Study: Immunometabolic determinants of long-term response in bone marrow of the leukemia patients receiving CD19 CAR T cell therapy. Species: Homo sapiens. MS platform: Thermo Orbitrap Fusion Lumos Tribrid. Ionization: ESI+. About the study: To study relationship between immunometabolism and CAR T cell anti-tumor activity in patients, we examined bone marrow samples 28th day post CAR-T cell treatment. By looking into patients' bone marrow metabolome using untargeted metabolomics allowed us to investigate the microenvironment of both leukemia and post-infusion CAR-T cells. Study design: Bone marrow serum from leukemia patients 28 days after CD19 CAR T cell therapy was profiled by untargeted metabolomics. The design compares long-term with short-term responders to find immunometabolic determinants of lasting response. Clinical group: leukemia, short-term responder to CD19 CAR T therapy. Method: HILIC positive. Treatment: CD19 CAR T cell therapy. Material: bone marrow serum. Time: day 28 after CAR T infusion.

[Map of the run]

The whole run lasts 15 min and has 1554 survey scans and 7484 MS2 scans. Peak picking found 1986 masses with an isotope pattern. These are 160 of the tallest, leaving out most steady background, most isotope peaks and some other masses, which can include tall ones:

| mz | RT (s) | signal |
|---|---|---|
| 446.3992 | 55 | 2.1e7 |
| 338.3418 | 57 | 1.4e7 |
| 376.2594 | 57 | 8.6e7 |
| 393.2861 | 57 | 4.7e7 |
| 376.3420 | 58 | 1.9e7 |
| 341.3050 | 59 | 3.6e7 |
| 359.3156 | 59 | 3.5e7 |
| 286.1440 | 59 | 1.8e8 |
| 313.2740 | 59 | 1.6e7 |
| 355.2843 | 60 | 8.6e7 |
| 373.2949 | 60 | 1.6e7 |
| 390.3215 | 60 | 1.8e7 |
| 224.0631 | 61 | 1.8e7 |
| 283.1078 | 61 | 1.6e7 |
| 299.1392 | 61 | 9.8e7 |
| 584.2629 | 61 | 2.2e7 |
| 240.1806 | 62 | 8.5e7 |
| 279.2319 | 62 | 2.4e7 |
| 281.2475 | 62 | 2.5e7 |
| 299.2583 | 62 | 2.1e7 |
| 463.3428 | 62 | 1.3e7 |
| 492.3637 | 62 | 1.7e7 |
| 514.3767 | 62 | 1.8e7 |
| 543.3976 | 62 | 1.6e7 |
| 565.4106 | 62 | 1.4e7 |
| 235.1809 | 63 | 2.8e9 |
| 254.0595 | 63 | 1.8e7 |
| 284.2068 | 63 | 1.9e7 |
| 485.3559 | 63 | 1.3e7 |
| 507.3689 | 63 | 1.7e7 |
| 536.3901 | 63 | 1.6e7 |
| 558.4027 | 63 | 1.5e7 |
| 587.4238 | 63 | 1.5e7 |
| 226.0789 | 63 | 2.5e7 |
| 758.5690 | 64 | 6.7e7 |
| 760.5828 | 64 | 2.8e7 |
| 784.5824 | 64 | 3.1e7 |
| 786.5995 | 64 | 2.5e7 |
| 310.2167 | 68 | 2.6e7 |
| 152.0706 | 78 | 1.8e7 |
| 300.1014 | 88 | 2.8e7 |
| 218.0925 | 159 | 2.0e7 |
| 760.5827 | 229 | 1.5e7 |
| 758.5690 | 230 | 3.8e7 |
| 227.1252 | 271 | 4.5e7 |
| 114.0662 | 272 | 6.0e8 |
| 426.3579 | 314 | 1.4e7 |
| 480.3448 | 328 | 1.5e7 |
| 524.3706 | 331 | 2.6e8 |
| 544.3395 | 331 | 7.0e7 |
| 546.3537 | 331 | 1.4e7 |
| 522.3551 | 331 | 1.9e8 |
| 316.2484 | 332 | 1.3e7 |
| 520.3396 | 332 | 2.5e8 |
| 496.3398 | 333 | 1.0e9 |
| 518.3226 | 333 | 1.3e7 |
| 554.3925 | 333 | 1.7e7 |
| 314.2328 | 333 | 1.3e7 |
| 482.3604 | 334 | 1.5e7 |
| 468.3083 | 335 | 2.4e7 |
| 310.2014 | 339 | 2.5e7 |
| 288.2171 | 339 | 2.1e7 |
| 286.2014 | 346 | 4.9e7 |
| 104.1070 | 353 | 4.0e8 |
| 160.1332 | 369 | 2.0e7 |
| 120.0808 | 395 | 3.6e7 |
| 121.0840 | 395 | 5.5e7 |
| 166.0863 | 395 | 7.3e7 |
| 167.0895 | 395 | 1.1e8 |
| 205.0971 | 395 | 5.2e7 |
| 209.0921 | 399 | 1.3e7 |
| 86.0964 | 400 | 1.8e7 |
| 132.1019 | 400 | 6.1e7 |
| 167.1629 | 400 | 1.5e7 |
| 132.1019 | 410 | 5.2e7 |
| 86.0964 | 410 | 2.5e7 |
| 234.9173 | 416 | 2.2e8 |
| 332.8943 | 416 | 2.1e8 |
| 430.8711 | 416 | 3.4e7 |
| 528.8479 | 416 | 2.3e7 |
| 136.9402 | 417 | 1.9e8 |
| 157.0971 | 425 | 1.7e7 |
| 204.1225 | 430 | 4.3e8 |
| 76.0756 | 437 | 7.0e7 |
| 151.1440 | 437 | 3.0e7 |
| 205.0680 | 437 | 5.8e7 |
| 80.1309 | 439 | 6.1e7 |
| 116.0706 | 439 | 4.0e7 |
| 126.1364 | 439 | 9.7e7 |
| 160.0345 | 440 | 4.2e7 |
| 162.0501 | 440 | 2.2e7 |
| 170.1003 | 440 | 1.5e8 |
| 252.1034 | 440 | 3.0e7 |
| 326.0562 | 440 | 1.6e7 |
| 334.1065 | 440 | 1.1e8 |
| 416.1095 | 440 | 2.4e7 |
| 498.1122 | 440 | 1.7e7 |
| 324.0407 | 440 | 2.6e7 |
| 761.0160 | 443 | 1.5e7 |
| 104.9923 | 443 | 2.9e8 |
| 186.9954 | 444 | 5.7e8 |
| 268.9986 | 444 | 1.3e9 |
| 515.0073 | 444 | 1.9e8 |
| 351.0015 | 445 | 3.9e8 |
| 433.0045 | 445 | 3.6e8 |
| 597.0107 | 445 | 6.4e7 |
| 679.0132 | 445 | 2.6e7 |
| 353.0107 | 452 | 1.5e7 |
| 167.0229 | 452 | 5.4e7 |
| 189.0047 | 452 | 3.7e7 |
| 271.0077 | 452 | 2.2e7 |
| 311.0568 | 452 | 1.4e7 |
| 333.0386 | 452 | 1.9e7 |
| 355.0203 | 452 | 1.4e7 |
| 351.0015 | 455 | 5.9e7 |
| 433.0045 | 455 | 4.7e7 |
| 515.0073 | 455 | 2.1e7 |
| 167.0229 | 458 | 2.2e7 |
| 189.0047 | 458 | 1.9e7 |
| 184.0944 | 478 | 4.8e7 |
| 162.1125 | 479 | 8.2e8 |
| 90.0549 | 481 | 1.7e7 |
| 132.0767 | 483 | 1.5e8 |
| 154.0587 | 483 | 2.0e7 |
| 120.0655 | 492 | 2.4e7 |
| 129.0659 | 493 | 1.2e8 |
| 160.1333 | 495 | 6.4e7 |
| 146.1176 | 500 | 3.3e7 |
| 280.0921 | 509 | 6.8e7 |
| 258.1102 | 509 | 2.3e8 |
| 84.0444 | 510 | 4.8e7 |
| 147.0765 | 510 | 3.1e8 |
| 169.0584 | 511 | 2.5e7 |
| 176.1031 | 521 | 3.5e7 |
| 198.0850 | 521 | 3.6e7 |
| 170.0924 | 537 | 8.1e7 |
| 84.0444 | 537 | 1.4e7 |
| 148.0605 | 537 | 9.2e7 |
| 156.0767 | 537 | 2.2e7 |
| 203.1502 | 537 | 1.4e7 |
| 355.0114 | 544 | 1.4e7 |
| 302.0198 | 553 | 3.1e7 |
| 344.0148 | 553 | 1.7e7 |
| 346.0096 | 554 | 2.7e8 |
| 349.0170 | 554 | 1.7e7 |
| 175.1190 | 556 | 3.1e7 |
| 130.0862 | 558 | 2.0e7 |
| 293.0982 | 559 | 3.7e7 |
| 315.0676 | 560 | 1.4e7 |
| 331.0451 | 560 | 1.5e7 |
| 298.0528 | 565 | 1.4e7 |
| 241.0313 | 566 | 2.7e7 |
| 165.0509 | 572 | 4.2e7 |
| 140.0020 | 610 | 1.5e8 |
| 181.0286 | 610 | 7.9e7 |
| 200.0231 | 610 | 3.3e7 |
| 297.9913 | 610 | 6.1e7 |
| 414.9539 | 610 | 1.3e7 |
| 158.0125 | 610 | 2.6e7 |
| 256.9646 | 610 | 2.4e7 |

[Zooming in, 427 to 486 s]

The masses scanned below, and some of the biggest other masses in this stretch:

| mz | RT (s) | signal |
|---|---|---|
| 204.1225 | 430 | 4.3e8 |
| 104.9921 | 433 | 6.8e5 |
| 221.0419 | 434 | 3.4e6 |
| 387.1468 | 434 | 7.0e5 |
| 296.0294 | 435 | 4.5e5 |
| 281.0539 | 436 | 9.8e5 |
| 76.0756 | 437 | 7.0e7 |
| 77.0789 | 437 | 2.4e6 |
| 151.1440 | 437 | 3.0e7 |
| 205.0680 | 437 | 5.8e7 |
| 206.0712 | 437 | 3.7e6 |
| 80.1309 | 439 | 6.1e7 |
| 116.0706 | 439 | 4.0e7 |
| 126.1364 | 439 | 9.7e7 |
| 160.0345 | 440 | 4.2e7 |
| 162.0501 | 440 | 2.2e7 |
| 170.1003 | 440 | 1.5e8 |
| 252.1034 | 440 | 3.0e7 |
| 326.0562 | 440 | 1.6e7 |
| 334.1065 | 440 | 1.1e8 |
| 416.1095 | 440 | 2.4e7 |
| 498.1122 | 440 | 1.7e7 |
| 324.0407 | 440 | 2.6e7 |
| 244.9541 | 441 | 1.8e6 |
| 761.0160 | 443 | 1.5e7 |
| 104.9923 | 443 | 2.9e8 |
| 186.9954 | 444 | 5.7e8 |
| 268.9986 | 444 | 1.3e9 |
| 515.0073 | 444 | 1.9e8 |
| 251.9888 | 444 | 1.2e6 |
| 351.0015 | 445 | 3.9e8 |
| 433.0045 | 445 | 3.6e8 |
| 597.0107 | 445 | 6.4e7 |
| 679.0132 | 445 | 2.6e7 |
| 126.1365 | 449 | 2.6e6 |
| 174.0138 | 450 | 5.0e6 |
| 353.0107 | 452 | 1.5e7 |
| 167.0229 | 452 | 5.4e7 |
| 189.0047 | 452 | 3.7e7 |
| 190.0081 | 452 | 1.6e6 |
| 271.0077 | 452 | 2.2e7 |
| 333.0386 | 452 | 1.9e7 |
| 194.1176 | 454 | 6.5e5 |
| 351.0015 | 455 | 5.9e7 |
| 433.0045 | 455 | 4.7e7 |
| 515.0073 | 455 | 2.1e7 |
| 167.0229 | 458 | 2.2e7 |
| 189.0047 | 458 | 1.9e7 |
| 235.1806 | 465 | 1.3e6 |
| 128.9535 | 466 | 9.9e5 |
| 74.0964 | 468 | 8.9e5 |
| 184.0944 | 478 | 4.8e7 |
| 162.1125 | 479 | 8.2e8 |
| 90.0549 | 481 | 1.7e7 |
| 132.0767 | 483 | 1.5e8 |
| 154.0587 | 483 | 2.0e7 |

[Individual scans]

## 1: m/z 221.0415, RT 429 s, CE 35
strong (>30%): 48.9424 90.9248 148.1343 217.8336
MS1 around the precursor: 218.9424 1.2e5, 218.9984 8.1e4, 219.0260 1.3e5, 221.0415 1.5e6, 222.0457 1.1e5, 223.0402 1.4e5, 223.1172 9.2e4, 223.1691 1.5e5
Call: Reads as inorganic or metal-containing ion.

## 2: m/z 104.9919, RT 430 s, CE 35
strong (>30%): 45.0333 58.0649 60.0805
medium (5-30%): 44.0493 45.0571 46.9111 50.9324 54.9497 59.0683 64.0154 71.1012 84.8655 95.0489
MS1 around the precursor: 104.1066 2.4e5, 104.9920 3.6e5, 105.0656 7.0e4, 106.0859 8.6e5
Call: No annotation.

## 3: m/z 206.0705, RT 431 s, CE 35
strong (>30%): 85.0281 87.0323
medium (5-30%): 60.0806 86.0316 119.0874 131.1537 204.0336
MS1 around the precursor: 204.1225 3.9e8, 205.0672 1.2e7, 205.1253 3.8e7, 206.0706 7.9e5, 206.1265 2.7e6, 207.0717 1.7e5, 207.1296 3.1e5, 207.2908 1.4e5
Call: By mass alone: 85.0281 C4H5O2+, 60.0806 C3H10N+. Commonly read as 85.0281 (the acylcarnitine marker), though other structures fit. The spectrum may be mixed.

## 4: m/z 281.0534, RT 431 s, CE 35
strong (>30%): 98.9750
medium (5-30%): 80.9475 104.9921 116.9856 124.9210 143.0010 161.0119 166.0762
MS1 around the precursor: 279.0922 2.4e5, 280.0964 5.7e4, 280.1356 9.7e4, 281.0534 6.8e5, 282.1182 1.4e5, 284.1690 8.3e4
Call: Reads as inorganic or metal-containing ion.

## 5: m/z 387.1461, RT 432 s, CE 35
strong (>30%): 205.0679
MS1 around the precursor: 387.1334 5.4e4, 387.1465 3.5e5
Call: Likely Mannitol, OCC(O)C(O)C(O)C(O)CO or a close isomer (C6H14O6, [2M+Na]+). This ion alone may not settle the call.
Fragment ions: 205.0679 C6H14NaO6+

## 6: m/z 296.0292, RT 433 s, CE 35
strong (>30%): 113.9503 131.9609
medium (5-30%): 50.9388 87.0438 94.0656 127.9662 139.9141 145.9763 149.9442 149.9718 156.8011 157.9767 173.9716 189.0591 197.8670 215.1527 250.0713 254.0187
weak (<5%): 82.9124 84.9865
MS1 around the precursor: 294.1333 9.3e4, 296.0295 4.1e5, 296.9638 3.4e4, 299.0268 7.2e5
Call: Reads as inorganic or metal-containing ion.

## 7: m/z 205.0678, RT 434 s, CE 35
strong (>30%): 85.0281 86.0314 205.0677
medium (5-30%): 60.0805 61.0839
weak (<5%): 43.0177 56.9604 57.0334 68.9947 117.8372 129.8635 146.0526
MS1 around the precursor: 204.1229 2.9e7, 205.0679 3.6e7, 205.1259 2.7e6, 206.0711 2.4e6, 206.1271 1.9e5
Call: Likely Mannitol, OCC(O)C(O)C(O)C(O)CO or a close isomer (C6H14O6, [M+Na]+).
Fragment ions: 205.0677 C6H14NaO6+ precursor; 85.0281 C4H5O2+

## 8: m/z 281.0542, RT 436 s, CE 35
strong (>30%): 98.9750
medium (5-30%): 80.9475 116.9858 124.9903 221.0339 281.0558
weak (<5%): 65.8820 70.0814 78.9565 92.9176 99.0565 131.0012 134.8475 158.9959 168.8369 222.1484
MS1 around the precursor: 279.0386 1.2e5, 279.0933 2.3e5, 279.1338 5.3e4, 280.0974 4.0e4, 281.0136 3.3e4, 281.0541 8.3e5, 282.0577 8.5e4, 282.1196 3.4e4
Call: Reads as inorganic or metal-containing ion.

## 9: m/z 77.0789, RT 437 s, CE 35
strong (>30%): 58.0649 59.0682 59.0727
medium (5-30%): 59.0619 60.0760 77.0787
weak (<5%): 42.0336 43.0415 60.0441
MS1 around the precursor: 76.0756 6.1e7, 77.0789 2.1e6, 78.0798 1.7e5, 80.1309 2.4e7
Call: [M+H]+ of C3H9NO, probably Trimethylamine N-oxide, C[N+](C)(C)[O-]. Class: Organonitrogen compounds. The selected precursor is its M+1 isotope peak.

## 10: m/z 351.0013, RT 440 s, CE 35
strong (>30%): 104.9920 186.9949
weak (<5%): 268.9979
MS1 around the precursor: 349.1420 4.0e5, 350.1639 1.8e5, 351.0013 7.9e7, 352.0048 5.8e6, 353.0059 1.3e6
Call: Reads as salt cluster ion (C8H12O8Na5+).

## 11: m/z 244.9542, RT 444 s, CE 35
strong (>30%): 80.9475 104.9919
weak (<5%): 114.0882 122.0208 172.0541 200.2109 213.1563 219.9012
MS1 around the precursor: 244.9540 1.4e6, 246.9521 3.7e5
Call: Reads as salt cluster ion (C4H6O4ClNa4+). This scan alone may not settle the call.

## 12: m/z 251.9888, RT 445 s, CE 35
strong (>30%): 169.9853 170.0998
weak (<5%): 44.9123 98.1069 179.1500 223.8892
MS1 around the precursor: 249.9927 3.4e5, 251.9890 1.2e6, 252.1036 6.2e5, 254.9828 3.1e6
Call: [M+Na]+ of C5H12NO3PS2; best candidate, uncertain: Dimethoate, CNC(=O)CSP(=S)(OC)OC.
Ranked candidates for C5H12NO3PS2 [M+Na]+: Dimethoate, CNC(=O)CSP(=S)(OC)OC 62%; other 38%

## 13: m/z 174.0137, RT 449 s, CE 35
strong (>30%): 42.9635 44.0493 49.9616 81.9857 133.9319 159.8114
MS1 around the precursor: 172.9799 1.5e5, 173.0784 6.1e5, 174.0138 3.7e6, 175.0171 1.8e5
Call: Reads as inorganic or metal-containing ion.

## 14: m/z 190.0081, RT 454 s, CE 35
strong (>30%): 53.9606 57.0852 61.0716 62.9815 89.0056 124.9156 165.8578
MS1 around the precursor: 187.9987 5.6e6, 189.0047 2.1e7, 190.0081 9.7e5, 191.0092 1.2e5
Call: Reads as inorganic or metal-containing ion.

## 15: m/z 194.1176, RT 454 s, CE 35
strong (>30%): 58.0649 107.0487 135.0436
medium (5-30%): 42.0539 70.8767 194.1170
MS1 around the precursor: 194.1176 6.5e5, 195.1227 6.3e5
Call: Mass differences fit C3H9N to 135.0436. By mass alone: 107.0487 C7H7O+, 58.0649 C3H8N+.

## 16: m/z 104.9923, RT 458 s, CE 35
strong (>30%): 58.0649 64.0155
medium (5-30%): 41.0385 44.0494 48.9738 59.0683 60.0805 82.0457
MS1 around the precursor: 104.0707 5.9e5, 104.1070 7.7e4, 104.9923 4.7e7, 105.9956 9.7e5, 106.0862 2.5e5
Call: No confident match or formula.

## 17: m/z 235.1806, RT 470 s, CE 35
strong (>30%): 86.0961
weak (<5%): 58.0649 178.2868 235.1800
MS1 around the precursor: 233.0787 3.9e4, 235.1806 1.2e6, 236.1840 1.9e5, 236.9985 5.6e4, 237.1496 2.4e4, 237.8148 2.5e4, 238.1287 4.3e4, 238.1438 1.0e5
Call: Ion C14H23N2O+, likely [M+H]+ of C14H22N2O; structure open.
Fragment ions: 235.1800 C14H23N2O+ precursor; 86.0961 C5H12N+; 58.0649 C3H8N+

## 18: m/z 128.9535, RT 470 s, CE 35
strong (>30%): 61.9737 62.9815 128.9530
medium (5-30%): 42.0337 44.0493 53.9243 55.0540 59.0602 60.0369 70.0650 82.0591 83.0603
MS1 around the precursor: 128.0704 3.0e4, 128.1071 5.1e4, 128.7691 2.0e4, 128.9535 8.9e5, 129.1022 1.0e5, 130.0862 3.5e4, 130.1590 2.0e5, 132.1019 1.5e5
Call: Not annotated.

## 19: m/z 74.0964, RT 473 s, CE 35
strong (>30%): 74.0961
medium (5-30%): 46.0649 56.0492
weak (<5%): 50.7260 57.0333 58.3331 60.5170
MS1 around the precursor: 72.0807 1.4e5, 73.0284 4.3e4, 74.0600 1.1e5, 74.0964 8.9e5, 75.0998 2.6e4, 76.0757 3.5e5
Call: Composition C4H12N+; not identified further. Class: Organonitrogen compounds.
Fragment ions: 74.0961 C4H12N+ precursor; 46.0649 C2H8N+ (C2H4 lost)

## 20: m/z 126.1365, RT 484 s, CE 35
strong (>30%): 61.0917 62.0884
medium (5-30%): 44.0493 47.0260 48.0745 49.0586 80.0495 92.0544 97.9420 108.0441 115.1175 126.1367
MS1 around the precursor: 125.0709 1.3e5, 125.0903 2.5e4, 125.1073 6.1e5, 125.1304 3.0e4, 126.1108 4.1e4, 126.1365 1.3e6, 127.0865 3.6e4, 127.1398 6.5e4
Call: Unknown.

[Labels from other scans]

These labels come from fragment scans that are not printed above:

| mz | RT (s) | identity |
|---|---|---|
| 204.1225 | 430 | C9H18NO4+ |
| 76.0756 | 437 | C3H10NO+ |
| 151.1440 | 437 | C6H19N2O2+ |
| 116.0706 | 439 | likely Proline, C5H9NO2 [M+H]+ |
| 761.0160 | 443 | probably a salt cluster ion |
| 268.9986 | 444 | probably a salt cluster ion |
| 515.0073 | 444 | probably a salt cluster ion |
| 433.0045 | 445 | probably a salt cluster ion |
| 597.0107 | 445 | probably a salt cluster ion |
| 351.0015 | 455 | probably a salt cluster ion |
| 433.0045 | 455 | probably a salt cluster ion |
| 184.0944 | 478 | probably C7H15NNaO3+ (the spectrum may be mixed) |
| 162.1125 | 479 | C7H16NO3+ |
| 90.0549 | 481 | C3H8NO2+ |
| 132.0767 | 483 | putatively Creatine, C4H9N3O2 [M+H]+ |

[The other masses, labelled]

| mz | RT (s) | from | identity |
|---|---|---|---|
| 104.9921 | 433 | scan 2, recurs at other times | not assigned (perhaps background, or a peak's tail) |
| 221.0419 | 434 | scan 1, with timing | probably [M+K]+ of the molecule that gives 387.1468 (likely Mannitol or an isomer) |
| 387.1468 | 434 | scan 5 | likely Mannitol or an isomer, C6H14O6 [2M+Na]+ |
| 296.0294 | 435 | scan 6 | probably an inorganic or metal-containing ion |
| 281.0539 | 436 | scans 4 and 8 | probably an inorganic or metal-containing ion |
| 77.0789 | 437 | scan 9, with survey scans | probably an isotope peak of 76.0756 |
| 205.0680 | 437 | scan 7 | likely Mannitol or an isomer, C6H14O6 [M+Na]+ |
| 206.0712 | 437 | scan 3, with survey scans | probably an isotope peak of 205.0680 |
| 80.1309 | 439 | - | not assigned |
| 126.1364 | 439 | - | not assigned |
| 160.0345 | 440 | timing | probably [M+2Na-H]+ of the molecule that gives 116.0706 (likely Proline) |
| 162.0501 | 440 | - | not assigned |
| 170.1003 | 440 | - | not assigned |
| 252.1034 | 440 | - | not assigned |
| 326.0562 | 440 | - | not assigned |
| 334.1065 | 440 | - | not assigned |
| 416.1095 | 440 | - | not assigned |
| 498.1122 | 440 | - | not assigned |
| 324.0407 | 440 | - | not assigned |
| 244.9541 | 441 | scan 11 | probably a salt cluster ion |
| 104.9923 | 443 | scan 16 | not assigned |
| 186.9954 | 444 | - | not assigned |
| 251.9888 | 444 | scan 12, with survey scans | probably an isotope peak of 249.9924, and not the ion that its scan alone suggests |
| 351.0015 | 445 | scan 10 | probably a salt cluster ion |
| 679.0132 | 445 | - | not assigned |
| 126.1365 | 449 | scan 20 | not assigned |
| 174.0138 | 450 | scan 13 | probably an inorganic or metal-containing ion |
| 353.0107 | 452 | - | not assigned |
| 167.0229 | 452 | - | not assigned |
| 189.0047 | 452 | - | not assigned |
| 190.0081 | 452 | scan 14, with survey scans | probably an isotope peak of 189.0047 |
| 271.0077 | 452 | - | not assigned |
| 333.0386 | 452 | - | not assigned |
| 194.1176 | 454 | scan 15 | not assigned |
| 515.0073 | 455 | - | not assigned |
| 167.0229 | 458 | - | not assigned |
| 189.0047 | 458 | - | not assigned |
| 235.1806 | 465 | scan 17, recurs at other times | probably C14H22N2O [M+H]+ (perhaps background, or a peak's tail) |
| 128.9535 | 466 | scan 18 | not assigned |
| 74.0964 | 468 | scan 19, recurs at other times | C4H12N+ (perhaps background, or a peak's tail) |
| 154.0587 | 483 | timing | probably [M+Na]+ of the molecule that gives 132.0767 (putatively Creatine) |

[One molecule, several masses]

- At 434 s, 2 masses probably come from one molecule, likely Mannitol or an isomer (C6H14O6): 387.1468 [2M+Na]+ and 221.0419 [M+K]+.
- At 439 s, 2 masses probably come from one molecule, likely Proline (C5H9NO2): 116.0706 [M+H]+ and 160.0345 [M+2Na-H]+.
- At 483 s, 2 masses probably come from one molecule, putatively Creatine (C4H9N3O2): 132.0767 [M+H]+ and 154.0587 [M+Na]+.